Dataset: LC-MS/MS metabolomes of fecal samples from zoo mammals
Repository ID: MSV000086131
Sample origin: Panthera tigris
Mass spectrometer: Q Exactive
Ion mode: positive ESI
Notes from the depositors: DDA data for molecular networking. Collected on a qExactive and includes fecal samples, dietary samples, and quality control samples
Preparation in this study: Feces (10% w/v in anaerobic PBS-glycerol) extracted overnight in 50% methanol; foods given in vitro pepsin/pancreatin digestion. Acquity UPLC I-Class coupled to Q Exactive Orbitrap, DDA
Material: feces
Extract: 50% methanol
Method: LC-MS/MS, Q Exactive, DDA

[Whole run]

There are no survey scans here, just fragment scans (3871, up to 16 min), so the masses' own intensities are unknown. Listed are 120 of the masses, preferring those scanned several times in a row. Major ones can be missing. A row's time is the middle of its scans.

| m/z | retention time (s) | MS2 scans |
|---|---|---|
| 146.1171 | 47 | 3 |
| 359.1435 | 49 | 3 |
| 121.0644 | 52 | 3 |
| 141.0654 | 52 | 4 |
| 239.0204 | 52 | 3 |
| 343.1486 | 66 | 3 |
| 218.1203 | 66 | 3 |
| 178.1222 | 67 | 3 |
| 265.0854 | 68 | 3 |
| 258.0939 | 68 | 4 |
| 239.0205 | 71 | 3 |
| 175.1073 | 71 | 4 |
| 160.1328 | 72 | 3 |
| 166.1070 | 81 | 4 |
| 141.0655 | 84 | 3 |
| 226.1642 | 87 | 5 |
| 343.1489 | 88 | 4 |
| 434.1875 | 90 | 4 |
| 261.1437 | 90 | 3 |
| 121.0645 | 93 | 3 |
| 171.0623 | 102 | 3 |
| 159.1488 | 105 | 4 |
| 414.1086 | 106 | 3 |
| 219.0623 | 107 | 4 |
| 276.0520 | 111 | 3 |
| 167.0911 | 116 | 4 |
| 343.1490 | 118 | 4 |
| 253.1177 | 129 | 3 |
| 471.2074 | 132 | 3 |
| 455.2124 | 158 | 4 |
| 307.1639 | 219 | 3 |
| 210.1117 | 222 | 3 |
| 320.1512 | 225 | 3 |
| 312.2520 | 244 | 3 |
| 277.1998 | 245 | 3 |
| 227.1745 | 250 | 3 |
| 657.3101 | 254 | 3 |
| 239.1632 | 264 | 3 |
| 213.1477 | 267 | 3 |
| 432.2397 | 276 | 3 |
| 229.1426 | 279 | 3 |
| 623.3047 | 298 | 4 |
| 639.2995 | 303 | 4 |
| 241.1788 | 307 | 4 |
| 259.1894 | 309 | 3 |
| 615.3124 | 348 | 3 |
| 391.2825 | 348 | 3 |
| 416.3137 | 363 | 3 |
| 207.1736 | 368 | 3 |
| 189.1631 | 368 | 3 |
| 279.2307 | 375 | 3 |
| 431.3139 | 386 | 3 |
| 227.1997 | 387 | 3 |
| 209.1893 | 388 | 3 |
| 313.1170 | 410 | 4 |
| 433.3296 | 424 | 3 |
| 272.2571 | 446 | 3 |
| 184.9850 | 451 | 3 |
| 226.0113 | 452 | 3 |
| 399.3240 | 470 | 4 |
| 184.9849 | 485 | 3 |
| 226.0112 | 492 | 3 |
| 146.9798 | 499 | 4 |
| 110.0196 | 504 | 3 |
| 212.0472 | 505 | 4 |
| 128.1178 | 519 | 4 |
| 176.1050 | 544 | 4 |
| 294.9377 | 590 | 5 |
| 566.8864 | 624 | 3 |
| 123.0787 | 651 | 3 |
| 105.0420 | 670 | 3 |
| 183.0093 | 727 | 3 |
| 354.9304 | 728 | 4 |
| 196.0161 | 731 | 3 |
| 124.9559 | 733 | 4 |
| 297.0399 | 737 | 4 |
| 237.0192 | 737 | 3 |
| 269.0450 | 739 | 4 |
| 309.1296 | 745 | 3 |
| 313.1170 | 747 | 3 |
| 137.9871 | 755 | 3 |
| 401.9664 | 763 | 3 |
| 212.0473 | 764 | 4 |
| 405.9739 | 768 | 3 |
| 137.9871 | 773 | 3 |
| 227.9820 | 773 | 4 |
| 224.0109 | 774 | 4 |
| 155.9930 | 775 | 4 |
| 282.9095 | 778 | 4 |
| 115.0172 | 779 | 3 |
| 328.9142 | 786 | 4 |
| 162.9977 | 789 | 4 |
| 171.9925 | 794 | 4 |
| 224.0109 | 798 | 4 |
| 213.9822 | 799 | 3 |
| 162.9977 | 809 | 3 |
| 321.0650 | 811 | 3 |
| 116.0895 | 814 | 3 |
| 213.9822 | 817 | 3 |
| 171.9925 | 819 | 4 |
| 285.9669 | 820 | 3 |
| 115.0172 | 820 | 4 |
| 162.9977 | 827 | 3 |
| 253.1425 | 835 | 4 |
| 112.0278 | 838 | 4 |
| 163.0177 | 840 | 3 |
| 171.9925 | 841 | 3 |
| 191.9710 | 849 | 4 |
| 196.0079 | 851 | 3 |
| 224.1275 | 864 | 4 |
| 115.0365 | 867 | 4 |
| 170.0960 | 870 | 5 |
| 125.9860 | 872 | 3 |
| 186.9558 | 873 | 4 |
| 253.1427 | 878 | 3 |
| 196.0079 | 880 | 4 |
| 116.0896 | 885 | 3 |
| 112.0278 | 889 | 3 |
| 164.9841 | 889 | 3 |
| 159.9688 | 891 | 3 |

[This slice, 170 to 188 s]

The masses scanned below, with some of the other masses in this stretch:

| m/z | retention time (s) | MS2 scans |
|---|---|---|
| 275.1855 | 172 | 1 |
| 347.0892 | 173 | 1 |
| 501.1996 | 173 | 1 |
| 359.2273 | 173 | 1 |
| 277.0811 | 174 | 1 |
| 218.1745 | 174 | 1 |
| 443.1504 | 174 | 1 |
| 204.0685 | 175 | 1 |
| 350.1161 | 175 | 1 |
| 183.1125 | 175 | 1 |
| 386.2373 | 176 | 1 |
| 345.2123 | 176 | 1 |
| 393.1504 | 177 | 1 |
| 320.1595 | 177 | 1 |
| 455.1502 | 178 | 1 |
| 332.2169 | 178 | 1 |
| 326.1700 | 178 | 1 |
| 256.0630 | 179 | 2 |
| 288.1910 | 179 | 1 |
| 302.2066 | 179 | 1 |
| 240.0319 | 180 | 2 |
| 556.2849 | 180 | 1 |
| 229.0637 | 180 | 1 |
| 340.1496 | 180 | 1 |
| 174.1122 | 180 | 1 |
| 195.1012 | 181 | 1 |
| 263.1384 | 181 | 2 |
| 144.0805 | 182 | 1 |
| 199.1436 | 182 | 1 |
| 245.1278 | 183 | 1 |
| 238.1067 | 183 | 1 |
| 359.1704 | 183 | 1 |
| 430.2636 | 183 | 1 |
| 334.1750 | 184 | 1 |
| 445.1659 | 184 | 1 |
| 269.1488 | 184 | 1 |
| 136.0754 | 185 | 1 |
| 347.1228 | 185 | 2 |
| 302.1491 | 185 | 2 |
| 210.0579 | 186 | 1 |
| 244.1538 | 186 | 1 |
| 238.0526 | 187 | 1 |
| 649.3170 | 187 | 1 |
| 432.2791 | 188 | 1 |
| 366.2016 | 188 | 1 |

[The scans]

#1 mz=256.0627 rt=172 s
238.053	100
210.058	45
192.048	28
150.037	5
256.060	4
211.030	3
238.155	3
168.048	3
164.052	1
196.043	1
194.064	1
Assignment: Ion C11H14NO4S+, likely [M+H]+ of C11H13NO4S; structure open.
Fragment ions:
- 238.053 C11H12NO3S+ (loss of H2O)
- 210.058 C10H12NO2S+ (loss of CH2O2)
- 192.048 C10H10NOS+ (loss of CH2O2 + H2O)
- 150.037 C8H8NS+ (loss of C3H6O4)

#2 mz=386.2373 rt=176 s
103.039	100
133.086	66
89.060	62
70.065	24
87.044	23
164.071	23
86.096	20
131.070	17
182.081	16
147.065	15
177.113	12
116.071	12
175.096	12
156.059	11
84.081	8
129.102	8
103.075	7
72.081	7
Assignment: Composition C16H36NO9+; not identified further.
Fragment ions:
- 182.081 C9H12NO3+
- 177.113 C8H17O4+
- 175.096 C8H15O4+
- 164.071 C9H10NO2+
- 147.065 C6H11O4+
- 133.086 C6H13O3+
- 131.070 C6H11O3+
- 103.075 C5H11O2+
- 103.039 C4H7O3+
- 89.060 C4H9O2+
- 87.044 C4H7O2+

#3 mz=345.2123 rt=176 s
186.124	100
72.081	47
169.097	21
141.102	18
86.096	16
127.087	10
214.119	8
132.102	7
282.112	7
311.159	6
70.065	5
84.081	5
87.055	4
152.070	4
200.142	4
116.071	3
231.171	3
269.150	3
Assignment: Ion C15H29N4O5+, likely [M+H]+ of C15H28N4O5; structure open.
Possible structures for C15H28N4O5 [M+H]+ (probability):
- Asn-Val-Ile, CCC(C)C(NC(=O)C(NC(=O)C(N)CC(N)=O)C(C)C)C(=O)O 11%
- Asn-Val-Leu, CC(C)CC(NC(=O)C(NC(=O)C(N)CC(N)=O)C(C)C)C(=O)O 5%
- none of these 84%
Fragment ions:
- 214.119 C9H16N3O3+ (loss of C6H13NO2)
- 186.124 C8H16N3O2+ (loss of C7H13NO3)
- 169.097 C8H13N2O2+ (loss of C7H16N2O3)
- 152.070 C8H10NO2+ (loss of C7H19N3O3)
- 141.102 C7H13N2O+
- 132.102 C6H14NO2+
- 127.087 C6H11N2O+
- 87.055 C3H7N2O+
- 86.096 C5H12N+
- 84.081 C5H10N+
- 72.081 C4H10N+
- 70.065 C4H8N+

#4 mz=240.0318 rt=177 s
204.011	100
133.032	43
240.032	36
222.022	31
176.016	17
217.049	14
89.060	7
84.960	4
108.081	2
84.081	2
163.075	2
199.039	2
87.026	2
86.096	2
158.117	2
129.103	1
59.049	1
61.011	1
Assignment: Level 4: C10H9NO4S | [M+H]+.
Fragment ions:
- 240.032 C10H10NO4S+ (precursor)
- 222.022 C10H8NO3S+ (loss of H2O)
- 204.011 C10H6NO2S+ (loss of 2 H2O)
- 176.016 C9H6NOS+ (loss of CH2O2 + H2O)

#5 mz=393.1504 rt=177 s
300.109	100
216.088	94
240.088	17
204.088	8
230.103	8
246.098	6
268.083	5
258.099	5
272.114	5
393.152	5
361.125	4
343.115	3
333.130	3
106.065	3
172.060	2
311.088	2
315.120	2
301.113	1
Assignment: [M+H]+ of C16H20N6O6; best candidate, uncertain: COC(=O)NC(C(=O)OC)C(O)Cc1c(C)nc2n(C)c3nc[nH]c3c(=O)n12. Class: Carboxylic acids and derivatives.
Possible structures for C16H20N6O6 [M+H]+ (probability):
- COC(=O)NC(C(=O)OC)C(O)Cc1c(C)nc2n(C)c3nc[nH]c3c(=O)n12 67%
- COC(=O)NC(CC(O)c1c(C)nc2n(C)c3nc[nH]c3c(=O)n12)C(=O)OC (in silico) 3%
- none of these 30%
Fragment ions:
- 393.152 C16H21N6O6+ (precursor)
- 300.109 C14H14N5O3+ (loss of C2H7NO3)
- 272.114 C13H14N5O2+ (loss of C3H7NO4)
- 268.083 C13H10N5O2+
- 258.099 C12H12N5O2+ (loss of C4H9NO4)
- 246.098 C11H12N5O2+ (loss of C5H9NO4)
- 240.088 C12H10N5O+ (loss of C4H11NO5)
- 230.103 C11H12N5O+ (loss of C5H9NO5)
- 216.088 C10H10N5O+ (loss of C6H11NO5)
- 204.088 C9H10N5O+ (loss of C7H11NO5)

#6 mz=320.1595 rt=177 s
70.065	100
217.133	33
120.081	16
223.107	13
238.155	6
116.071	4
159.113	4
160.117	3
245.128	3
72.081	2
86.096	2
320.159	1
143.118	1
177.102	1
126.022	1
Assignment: [M+H]+ of C16H21N3O4; probably Pro-Phe-Gly, O=C(O)CNC(=O)C(Cc1ccccc1)NC(=O)C1CCCN1 or a near isomer. Class: Polypeptides.
Fragment ions:
- 320.159 C16H22N3O4+ (precursor)
- 238.155 C12H20N3O2+ (loss of C4H2O2)
- 223.107 C11H15N2O3+ (loss of C5H7NO)
- 217.133 C13H17N2O+ (loss of C3H5NO3)
- 120.081 C8H10N+
- 70.065 C4H8N+

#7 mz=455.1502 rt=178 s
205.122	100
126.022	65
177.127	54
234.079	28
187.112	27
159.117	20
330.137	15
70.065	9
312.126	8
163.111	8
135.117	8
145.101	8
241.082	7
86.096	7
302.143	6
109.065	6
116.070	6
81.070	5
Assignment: Ion C19H28NaO11+, likely [M+Na]+ of C19H28O11; structure open. A better scan would help confirm this.
Possible structures for C19H28O11 [M+Na]+ (probability):
- Cc1ccc(OC2OC(CO)C(O)C(O)C2OC2OC(CO)C(O)C(O)C2O)cc1 (in silico) 9%
- OCC1OC(OC2C(CO)OC(OCc3ccccc3)C(O)C2O)C(O)C(O)C1O 4%
- none of these 87%
Fragment ions:
- 205.122 C13H17O2+
- 187.112 C13H15O+
- 177.127 C12H17O+
- 163.111 C11H15O+
- 159.117 C12H15+
- 145.101 C11H13+
- 135.117 C10H15+
- 109.065 C7H9O+
- 81.070 C6H9+

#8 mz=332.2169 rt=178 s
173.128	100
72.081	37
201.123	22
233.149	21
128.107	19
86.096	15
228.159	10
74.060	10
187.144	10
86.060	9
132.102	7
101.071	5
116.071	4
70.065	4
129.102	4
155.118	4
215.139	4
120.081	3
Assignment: Ion C15H30N3O5+, likely [M+H]+ of C15H29N3O5; structure open.
Possible structures for C15H29N3O5 [M+H]+ (probability):
- Thr-Val-Leu, CC(C)CC(NC(=O)C(NC(=O)C(N)C(C)O)C(C)C)C(=O)O 20%
- Thr-Val-Ile, CCC(C)C(NC(=O)C(NC(=O)C(N)C(C)O)C(C)C)C(=O)O 14%
- none of these 66%
Fragment ions:
- 233.149 C10H21N2O4+ (loss of C5H9NO)
- 228.159 C12H22NO3+ (loss of C3H8N2O2)
- 201.123 C9H17N2O3+ (loss of C6H13NO2)
- 187.144 C9H19N2O2+ (loss of C6H11NO3)
- 173.128 C8H17N2O2+ (loss of C7H13NO3)
- 132.102 C6H14NO2+
- 129.102 C6H13N2O+
- 128.107 C7H14NO+
- 116.071 C5H10NO2+
- 101.071 C4H9N2O+
- 86.096 C5H12N+
- 86.060 C4H8NO+
- 74.060 C3H8NO+
- 72.081 C4H10N+
- 70.065 C4H8N+

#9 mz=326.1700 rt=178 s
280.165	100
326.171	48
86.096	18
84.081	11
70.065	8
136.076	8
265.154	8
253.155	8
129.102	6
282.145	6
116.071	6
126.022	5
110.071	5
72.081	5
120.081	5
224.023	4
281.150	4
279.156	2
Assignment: Ion C15H24N3O5+, likely [M+H]+ of C15H23N3O5; structure open.
Fragment ions:
- 326.171 C15H24N3O5+ (precursor)
- 282.145 C13H20N3O4+ (loss of C2H4O)
- 281.150 C14H21N2O4+ (loss of CH3NO)
- 280.165 C14H22N3O3+ (loss of CH2O2)
- 265.154 C14H21N2O3+ (loss of CH3NO2)
- 253.155 C13H21N2O3+ (loss of C2H3NO2)
- 136.076 C8H10NO+ (loss of C7H14N2O4)
- 129.102 C6H13N2O+ (loss of C9H11NO4)
- 120.081 C8H10N+
- 116.071 C5H10NO2+
- 110.071 C5H8N3+
- 86.096 C5H12N+
- 84.081 C5H10N+
- 72.081 C4H10N+
- 70.065 C4H8N+

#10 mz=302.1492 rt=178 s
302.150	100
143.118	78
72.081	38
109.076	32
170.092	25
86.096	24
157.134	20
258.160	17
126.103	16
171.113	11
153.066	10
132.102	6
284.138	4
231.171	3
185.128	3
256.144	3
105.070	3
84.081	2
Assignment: Tentative composition C16H20N3O3+.
Fragment ions:
- 302.150 C16H20N3O3+ (precursor)
- 258.160 C15H20N3O+ (loss of CO2)
- 171.113 C8H15N2O2+ (loss of C8H5NO)
- 170.092 C7H12N3O2+ (loss of C9H8O)
- 153.066 C7H9N2O2+ (loss of C9H11NO)
- 143.118 C7H15N2O+ (loss of C9H5NO2)
- 132.102 C6H14NO2+ (loss of C10H6N2O)
- 126.103 C6H12N3+ (loss of C10H8O3)
- 109.076 C6H9N2+ (loss of C10H11NO3)
- 86.096 C5H12N+
- 72.081 C4H10N+

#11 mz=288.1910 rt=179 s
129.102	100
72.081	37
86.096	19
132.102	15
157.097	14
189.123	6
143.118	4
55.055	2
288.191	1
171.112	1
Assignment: Ion C13H26N3O4+, likely [M+H]+ of C13H25N3O4; structure open. Class: Carboxylic acids and derivatives.
Possible structures for C13H25N3O4 [M+H]+ (probability):
- Gly-Val-Leu, CC(C)CC(NC(=O)C(NC(=O)CN)C(C)C)C(=O)O 32%
- Gly-Val-Ile, CCC(C)C(NC(=O)C(NC(=O)CN)C(C)C)C(=O)O 7%
- none of these 61%
Fragment ions:
- 288.191 C13H26N3O4+ (precursor)
- 189.123 C8H17N2O3+ (loss of C5H9NO)
- 157.097 C7H13N2O2+ (loss of C6H13NO2)
- 143.118 C7H15N2O+ (loss of C6H11NO3)
- 132.102 C6H14NO2+ (loss of C7H12N2O2)
- 129.102 C6H13N2O+ (loss of C7H13NO3)
- 86.096 C5H12N+
- 72.081 C4H10N+

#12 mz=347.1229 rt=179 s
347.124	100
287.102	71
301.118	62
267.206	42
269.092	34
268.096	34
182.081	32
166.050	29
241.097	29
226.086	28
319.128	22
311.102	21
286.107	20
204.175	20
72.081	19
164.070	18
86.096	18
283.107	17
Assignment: Ion C17H19N2O6+, likely [M+H]+ of C17H18N2O6; structure open.
Fragment ions:
- 347.124 C17H19N2O6+ (precursor)
- 319.128 C16H19N2O5+ (loss of CO)
- 311.102 C17H15N2O4+ (loss of 2 H2O)
- 301.118 C16H17N2O4+ (loss of CH2O2)
- 287.102 C15H15N2O4+ (loss of C2H4O2)
- 286.107 C16H16NO4+ (loss of CH3NO2)
- 283.107 C16H15N2O3+ (loss of CH2O2 + H2O)
- 269.092 C15H13N2O3+ (loss of C2H6O3)
- 268.096 C16H14NO3+ (loss of CH5NO3)
- 241.097 C14H13N2O2+ (loss of C3H6O4)
- 226.086 C14H12NO2+ (loss of C3H7NO4)
- 182.081 C9H12NO3+ (loss of C8H7NO3)
- 166.050 C8H8NO3+ (loss of C9H11NO3)
- 164.070 C9H10NO2+ (loss of C8H9NO4)
- 86.096 C5H12N+
- 72.081 C4H10N+

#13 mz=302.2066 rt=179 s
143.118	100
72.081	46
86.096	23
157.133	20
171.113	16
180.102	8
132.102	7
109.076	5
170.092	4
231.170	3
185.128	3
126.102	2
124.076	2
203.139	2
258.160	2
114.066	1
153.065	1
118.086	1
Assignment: Ion C14H28N3O4+, likely [M+H]+ of C14H27N3O4; structure open.
Possible structures for C14H27N3O4 [M+H]+ (probability):
- Ala-Val-Ile, CCC(C)C(NC(=O)C(NC(=O)C(C)N)C(C)C)C(=O)O 17%
- Ala-Val-Leu, CC(C)CC(NC(=O)C(NC(=O)C(C)N)C(C)C)C(=O)O 12%
- none of these 71%
Fragment ions:
- 171.113 C8H15N2O2+ (loss of C6H13NO2)
- 157.133 C8H17N2O+ (loss of C6H11NO3)
- 143.118 C7H15N2O+ (loss of C7H13NO3)
- 132.102 C6H14NO2+ (loss of C8H14N2O2)
- 109.076 C6H9N2+ (loss of C8H19NO4)
- 86.096 C5H12N+
- 72.081 C4H10N+

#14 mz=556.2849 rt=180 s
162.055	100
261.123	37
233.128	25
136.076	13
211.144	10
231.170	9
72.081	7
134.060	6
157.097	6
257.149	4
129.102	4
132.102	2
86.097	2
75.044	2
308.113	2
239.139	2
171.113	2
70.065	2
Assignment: By mass alone: 157.097 C7H13N2O2+, 136.076 C8H10NO+, 72.081 C4H10N+. Candidate ion formulas, none certain: C26H42N3O10+, score 0.16.

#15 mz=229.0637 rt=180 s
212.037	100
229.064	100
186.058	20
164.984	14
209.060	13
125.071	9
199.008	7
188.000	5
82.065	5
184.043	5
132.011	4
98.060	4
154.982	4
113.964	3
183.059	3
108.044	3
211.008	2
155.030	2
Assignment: Composition C9H13N2O3S+; not identified further. Class: Carboxylic acids and derivatives.
Fragment ions:
- 229.064 C9H13N2O3S+ (precursor)
- 212.037 C9H10NO3S+ (loss of NH3)
- 186.058 C8H12NO2S+ (loss of HNCO)
- 184.043 C8H10NO2S+ (loss of CH3NO)
- 132.011 C4H6NO2S+ (loss of C5H7NO)
- 125.071 C6H9N2O+ (loss of C3H4O2S)
- 98.060 C5H8NO+ (loss of C4H5NO2S)
- 82.065 C5H8N+ (loss of C4H5NO3S)

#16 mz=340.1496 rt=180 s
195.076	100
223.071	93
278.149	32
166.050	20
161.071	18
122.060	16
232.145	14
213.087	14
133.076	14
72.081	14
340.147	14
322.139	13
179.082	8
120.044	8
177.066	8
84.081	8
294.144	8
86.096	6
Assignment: Ion C15H22N3O6+, likely [M+H]+ of C15H21N3O6; structure open. Class: Carboxylic acids and derivatives.
Fragment ions:
- 340.147 C15H22N3O6+ (precursor)
- 322.139 C15H20N3O5+ (loss of H2O)
- 294.144 C14H20N3O4+ (loss of CH2O2)
- 278.149 C14H20N3O3+ (loss of CH2O3)
- 232.145 C13H18N3O+ (loss of C2H4O5)
- 223.071 C10H11N2O4+ (loss of C5H11NO2)
- 213.087 C9H13N2O4+ (loss of C6H9NO2)
- 195.076 C9H11N2O3+ (loss of C6H11NO3)
- 179.082 C9H11N2O2+ (loss of C6H11NO4)
- 177.066 C9H9N2O2+ (loss of C6H13NO4)
- 166.050 C8H8NO3+ (loss of C7H14N2O3)
- 161.071 C9H9N2O+ (loss of C6H13NO5)
- 133.076 C8H9N2+
- 122.060 C7H8NO+
- 120.044 C7H6NO+
- 86.096 C5H12N+
- 84.081 C5H10N+
- 72.081 C4H10N+

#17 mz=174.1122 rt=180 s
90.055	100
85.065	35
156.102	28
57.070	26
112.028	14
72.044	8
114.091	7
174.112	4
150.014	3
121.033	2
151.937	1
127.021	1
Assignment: Ion C8H16NO3+, likely [M+H]+ of C8H15NO3; structure open. Class: Carboxylic acids and derivatives.
Fragment ions:
- 174.112 C8H16NO3+ (precursor)
- 156.102 C8H14NO2+ (loss of H2O)
- 114.091 C6H12NO+ (loss of C2H4O2)
- 90.055 C3H8NO2+ (loss of C5H8O)
- 85.065 C5H9O+ (loss of C3H7NO2)
- 72.044 C3H6NO+ (loss of C5H10O2)
- 57.070 C4H9+ (loss of C4H7NO3)

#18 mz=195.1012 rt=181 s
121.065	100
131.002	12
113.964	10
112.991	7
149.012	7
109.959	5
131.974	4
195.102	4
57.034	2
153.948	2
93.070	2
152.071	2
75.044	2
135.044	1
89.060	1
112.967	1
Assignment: By mass alone: 121.065 C8H9O+. Candidate ion formulas, none certain: C11H15O3+, score 0.27.

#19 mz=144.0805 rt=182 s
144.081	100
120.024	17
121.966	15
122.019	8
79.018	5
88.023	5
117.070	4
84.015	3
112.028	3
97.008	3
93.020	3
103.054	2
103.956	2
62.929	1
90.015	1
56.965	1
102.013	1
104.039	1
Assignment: Tentative composition C10H10N+. May be an in-source fragment.

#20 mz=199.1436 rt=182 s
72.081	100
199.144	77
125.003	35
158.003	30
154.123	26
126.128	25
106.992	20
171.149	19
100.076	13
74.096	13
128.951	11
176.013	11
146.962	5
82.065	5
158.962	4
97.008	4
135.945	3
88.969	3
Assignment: Tentative composition C10H19N2O2+. May be an in-source fragment.
Fragment ions:
- 199.144 C10H19N2O2+ (precursor)
- 171.149 C9H19N2O+ (loss of CO)
- 154.123 C9H16NO+ (loss of CH3NO)
- 126.128 C8H16N+ (loss of C2H3NO2)
- 100.076 C5H10NO+ (loss of C5H9NO)
- 82.065 C5H8N+ (loss of C5H11NO2)
- 74.096 C4H12N+ (loss of C6H7NO2)
- 72.081 C4H10N+ (loss of C6H9NO2)

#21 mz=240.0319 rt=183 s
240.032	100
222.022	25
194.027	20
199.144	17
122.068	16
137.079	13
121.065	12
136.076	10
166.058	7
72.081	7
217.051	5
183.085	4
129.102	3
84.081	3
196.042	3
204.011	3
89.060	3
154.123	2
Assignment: Tentative composition C10H10NO4S+.

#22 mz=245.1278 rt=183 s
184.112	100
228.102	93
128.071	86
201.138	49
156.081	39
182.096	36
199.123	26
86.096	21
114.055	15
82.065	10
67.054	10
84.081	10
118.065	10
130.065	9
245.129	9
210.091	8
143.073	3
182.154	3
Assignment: Composition C14H17N2O2+; not identified further. Class: Carboxylic acids and derivatives.
Fragment ions:
- 245.129 C14H17N2O2+ (precursor)
- 228.102 C14H14NO2+ (loss of NH3)
- 210.091 C14H12NO+ (loss of H2O + NH3)
- 201.138 C13H17N2+ (loss of CO2)
- 199.123 C13H15N2+ (loss of CH2O2)
- 184.112 C13H14N+ (loss of CH3NO2)
- 182.096 C13H12N+ (loss of CH5NO2)
- 156.081 C11H10N+ (loss of C3H7NO2)
- 130.065 C9H8N+ (loss of C5H9NO2)
- 128.071 C6H10NO2+ (loss of C8H7N)
- 118.065 C8H8N+ (loss of C6H9NO2)
- 114.055 C5H8NO2+ (loss of C9H9N)
- 86.096 C5H12N+ (loss of C9H5NO2)
- 84.081 C5H10N+ (loss of C9H7NO2)
- 82.065 C5H8N+ (loss of C9H9NO2)
- 67.054 C5H7+ (loss of C9H10N2O2)

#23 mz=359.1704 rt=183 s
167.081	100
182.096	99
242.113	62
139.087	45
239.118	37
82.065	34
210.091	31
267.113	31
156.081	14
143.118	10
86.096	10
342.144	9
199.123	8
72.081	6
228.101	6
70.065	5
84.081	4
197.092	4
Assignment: Tentative composition C18H23N4O4+.
Fragment ions:
- 342.144 C18H20N3O4+ (loss of NH3)
- 267.113 C16H15N2O2+ (loss of C2H8N2O2)
- 242.113 C10H16N3O4+ (loss of C8H7N)
- 239.118 C15H15N2O+ (loss of C3H8N2O3)
- 210.091 C14H12NO+ (loss of C4H11N3O3)
- 199.123 C13H15N2+ (loss of C5H8N2O4)
- 197.092 C9H13N2O3+ (loss of C9H10N2O)
- 182.096 C13H12N+ (loss of C5H11N3O4)
- 167.081 C8H11N2O2+ (loss of C10H12N2O2)
- 156.081 C11H10N+
- 143.118 C7H15N2O+
- 139.087 C7H11N2O+
- 86.096 C5H12N+
- 84.081 C5H10N+
- 82.065 C5H8N+
- 72.081 C4H10N+
- 70.065 C4H8N+

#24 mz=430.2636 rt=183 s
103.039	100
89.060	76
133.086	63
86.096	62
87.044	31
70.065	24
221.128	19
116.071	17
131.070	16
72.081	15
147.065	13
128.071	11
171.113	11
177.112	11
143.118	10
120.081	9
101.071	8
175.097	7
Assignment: Composition C18H40NO10+; not identified further. Class: Carboxylic acids and derivatives.
Fragment ions:
- 177.112 C8H17O4+
- 175.097 C8H15O4+
- 147.065 C6H11O4+
- 133.086 C6H13O3+
- 131.070 C6H11O3+
- 103.039 C4H7O3+
- 89.060 C4H9O2+
- 87.044 C4H7O2+

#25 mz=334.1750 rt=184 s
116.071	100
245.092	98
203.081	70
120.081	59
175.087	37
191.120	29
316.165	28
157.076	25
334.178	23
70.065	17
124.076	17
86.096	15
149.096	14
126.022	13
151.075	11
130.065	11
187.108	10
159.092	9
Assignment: Composition C17H24N3O4+; not identified further.
Fragment ions:
- 334.178 C17H24N3O4+ (precursor)
- 316.165 C17H22N3O3+ (loss of H2O)
- 245.092 C13H13N2O3+ (loss of C4H11NO)
- 203.081 C11H11N2O2+ (loss of C6H13NO2)
- 187.108 C8H15N2O3+ (loss of C9H9NO)
- 175.087 C10H11N2O+ (loss of C7H13NO3)
- 159.092 C10H11N2+ (loss of C7H13NO4)
- 157.076 C10H9N2+ (loss of C7H15NO4)
- 151.075 C9H11O2+ (loss of C8H13N3O2)
- 149.096 C10H13O+ (loss of C7H11N3O3)
- 130.065 C9H8N+
- 124.076 C7H10NO+
- 120.081 C8H10N+
- 116.071 C5H10NO2+
- 86.096 C5H12N+
- 70.065 C4H8N+

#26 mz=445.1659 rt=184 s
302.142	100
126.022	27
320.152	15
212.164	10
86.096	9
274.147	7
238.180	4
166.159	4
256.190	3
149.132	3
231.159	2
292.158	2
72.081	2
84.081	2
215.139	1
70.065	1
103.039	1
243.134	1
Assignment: Ion C16H33N2O8S2+, likely [M+H]+ of C16H32N2O8S2; structure open. Class: Fatty Acyls.
Possible structures for C16H32N2O8S2 [M+H]+ (probability):
- O=C(CCCCCCCCCCC(=O)NCCS(=O)(=O)O)NCCS(=O)(=O)O (in silico) 20%
- none of these 80%
Fragment ions:
- 320.152 C14H26NO5S+ (loss of C2H7NO3S)
- 302.142 C14H24NO4S+
- 274.147 C13H24NO3S+ (loss of C3H9NO5S)
- 238.180 C14H24NO2+
- 212.164 C12H22NO2+
- 126.022 C2H8NO3S+
- 86.096 C5H12N+

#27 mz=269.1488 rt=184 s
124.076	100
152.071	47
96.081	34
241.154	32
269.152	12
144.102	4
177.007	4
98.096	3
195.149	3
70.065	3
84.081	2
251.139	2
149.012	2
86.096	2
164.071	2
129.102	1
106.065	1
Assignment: Tentative composition C13H21N2O4+. Another ion of the same compound would help confirm this.
Fragment ions:
- 269.152 C13H21N2O4+ (precursor)
- 241.154 C12H21N2O3+ (loss of CO)
- 152.071 C8H10NO2+ (loss of C5H11NO2)
- 124.076 C7H10NO+ (loss of C6H11NO3)
- 96.081 C6H10N+ (loss of C7H11NO4)

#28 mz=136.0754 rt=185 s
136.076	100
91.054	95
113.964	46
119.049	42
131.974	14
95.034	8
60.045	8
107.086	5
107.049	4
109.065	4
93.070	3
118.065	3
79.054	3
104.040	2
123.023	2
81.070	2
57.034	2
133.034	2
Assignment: Composition C8H10NO+; not identified further. May be an in-source fragment.
Fragment ions:
- 136.076 C8H10NO+ (precursor)
- 119.049 C8H7O+ (loss of NH3)
- 91.054 C7H7+ (loss of CH3NO)
- 60.045 C2H6NO+ (loss of C6H4)

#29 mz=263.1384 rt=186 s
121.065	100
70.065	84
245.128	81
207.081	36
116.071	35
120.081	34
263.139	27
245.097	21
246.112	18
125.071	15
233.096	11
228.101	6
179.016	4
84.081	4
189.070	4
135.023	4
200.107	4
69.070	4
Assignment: Tentative composition C14H19N2O3+.
Fragment ions:
- 263.139 C14H19N2O3+ (precursor)
- 246.112 C14H16NO3+ (loss of NH3)
- 245.128 C14H17N2O2+ (loss of H2O)
- 228.101 C14H14NO2+ (loss of H2O + NH3)
- 125.071 C6H9N2O+ (loss of C8H10O2)
- 121.065 C8H9O+ (loss of C6H10N2O2)
- 120.081 C8H10N+ (loss of C6H9NO3)
- 116.071 C5H10NO2+ (loss of C9H9NO)
- 84.081 C5H10N+ (loss of C9H9NO3)
- 70.065 C4H8N+ (loss of C10H11NO3)

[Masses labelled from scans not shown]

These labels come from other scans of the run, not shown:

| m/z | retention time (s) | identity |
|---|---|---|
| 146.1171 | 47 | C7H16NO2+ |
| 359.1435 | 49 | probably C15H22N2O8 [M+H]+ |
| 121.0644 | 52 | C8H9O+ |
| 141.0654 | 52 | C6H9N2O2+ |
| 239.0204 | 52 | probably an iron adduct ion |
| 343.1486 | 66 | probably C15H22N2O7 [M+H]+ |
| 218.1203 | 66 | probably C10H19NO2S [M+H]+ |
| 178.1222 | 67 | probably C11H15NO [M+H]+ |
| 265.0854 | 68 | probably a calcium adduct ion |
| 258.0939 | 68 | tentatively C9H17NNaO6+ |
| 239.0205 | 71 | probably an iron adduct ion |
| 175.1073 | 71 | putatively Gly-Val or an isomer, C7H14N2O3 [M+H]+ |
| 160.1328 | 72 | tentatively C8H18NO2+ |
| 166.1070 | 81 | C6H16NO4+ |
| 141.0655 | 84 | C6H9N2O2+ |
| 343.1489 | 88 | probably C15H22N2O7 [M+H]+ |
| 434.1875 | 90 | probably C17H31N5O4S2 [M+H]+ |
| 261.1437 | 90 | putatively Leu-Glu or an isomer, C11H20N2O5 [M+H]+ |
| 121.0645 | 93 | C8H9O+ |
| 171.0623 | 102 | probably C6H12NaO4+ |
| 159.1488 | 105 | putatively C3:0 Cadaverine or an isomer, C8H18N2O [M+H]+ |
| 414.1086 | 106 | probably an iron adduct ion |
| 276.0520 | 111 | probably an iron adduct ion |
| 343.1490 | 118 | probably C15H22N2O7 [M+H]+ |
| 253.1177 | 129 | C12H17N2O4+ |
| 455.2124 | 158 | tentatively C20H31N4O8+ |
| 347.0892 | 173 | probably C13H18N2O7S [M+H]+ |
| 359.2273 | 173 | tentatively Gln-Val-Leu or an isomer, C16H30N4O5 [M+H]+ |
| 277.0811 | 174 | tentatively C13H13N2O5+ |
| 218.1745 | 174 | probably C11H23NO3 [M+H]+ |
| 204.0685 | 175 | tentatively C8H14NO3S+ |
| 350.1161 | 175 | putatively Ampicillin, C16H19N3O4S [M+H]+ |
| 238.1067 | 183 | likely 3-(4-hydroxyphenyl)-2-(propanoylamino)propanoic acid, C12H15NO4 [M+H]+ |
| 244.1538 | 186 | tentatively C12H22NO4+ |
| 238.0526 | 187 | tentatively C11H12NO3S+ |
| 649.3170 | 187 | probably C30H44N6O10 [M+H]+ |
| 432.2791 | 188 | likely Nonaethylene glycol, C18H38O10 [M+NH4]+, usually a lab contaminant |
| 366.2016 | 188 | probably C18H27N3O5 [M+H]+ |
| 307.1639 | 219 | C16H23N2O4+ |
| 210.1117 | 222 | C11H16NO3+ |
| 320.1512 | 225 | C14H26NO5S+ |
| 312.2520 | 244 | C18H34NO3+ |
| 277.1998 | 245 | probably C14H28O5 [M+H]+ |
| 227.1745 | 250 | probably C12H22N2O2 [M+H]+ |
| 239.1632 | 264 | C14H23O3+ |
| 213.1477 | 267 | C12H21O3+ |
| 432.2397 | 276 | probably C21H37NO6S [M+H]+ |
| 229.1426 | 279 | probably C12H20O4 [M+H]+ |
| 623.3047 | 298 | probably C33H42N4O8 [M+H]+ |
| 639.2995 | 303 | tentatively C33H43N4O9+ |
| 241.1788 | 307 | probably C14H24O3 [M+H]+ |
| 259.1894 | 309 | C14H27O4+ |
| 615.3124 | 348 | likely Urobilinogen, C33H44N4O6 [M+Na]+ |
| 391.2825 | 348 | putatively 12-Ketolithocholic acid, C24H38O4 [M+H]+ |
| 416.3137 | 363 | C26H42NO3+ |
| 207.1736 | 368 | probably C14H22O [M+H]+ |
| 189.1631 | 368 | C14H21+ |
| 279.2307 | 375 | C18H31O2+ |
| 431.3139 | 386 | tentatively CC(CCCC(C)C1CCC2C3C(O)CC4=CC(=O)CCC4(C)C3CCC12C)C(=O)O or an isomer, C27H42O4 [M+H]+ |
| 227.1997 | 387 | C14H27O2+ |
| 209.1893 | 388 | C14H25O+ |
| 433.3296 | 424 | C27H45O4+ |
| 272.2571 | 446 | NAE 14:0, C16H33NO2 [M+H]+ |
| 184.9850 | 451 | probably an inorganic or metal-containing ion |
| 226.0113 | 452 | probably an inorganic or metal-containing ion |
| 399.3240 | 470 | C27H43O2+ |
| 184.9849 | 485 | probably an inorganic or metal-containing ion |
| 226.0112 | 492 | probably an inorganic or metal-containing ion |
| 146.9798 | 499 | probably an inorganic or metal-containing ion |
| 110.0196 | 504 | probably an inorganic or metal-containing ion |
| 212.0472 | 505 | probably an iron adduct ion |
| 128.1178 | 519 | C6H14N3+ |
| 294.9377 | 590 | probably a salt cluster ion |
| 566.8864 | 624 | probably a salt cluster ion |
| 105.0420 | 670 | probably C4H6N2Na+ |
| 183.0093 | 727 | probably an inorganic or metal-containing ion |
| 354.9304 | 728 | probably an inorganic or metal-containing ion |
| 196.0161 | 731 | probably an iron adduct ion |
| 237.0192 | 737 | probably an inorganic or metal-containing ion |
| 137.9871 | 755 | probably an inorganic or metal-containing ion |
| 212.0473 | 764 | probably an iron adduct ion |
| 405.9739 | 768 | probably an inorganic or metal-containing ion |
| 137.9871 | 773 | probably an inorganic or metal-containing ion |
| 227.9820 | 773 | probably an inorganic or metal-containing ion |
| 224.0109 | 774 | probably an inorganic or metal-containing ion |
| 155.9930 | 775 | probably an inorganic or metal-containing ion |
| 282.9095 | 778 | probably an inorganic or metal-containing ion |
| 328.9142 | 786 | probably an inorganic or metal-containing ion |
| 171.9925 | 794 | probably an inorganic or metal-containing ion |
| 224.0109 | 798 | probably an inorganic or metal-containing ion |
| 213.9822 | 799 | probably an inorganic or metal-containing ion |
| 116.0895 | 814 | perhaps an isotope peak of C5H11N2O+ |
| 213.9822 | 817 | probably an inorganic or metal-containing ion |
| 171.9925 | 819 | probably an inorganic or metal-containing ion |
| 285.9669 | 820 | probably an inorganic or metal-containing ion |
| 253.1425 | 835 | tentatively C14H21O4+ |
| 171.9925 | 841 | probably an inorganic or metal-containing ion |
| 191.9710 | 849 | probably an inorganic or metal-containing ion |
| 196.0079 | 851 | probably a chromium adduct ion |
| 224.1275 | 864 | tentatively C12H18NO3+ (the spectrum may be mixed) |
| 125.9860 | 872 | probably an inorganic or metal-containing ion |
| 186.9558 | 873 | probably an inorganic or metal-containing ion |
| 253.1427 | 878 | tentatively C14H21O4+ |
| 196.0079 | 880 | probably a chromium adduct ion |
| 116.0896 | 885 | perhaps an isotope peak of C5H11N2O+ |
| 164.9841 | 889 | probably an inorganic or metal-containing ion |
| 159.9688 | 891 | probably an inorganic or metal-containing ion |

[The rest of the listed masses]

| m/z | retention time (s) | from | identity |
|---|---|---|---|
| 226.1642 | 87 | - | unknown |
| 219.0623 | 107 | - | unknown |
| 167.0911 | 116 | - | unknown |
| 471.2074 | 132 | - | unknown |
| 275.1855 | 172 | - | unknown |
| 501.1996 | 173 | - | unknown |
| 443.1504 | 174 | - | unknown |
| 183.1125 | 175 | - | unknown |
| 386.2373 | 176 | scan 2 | C16H36NO9+, in a PEG-type series, so probably a contaminant |
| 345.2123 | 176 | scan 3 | probably C15H28N4O5 [M+H]+ |
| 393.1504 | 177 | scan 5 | tentatively COC(=O)NC(C(=O)OC)C(O)Cc1c(C)nc2n(C)c3nc[nH]c3c(=O)n12, C16H20N6O6 [M+H]+ |
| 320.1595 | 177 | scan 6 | likely Pro-Phe-Gly or an isomer, C16H21N3O4 [M+H]+ |
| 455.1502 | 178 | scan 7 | probably C19H28O11 [M+Na]+ |
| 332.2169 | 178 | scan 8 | probably C15H29N3O5 [M+H]+ |
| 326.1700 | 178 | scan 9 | probably C15H23N3O5 [M+H]+ |
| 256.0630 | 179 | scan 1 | probably C11H13NO4S [M+H]+ |
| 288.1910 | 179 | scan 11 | probably C13H25N3O4 [M+H]+ |
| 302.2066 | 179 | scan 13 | probably C14H27N3O4 [M+H]+ |
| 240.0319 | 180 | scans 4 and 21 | probably C10H9NO4S [M+H]+ |
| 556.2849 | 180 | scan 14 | unknown |
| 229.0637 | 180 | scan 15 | C9H13N2O3S+ |
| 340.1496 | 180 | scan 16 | probably C15H21N3O6 [M+H]+ |
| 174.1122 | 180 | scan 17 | probably C8H15NO3 [M+H]+ |
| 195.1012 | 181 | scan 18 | unknown |
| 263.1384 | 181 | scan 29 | tentatively C14H19N2O3+ |
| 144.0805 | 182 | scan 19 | tentatively C10H10N+ |
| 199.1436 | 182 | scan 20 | tentatively C10H19N2O2+ |
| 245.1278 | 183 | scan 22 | C14H17N2O2+ |
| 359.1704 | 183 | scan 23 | tentatively C18H23N4O4+ |
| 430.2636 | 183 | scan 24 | C18H40NO10+, in a PEG-type series, so probably a contaminant |
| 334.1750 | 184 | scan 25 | C17H24N3O4+ |
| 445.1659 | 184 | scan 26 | probably C16H32N2O8S2 [M+H]+ |
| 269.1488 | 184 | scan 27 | tentatively C13H21N2O4+ |
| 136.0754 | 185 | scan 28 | C8H10NO+ |
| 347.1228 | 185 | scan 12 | probably C17H18N2O6 [M+H]+ |
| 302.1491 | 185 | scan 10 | tentatively C16H20N3O3+ |
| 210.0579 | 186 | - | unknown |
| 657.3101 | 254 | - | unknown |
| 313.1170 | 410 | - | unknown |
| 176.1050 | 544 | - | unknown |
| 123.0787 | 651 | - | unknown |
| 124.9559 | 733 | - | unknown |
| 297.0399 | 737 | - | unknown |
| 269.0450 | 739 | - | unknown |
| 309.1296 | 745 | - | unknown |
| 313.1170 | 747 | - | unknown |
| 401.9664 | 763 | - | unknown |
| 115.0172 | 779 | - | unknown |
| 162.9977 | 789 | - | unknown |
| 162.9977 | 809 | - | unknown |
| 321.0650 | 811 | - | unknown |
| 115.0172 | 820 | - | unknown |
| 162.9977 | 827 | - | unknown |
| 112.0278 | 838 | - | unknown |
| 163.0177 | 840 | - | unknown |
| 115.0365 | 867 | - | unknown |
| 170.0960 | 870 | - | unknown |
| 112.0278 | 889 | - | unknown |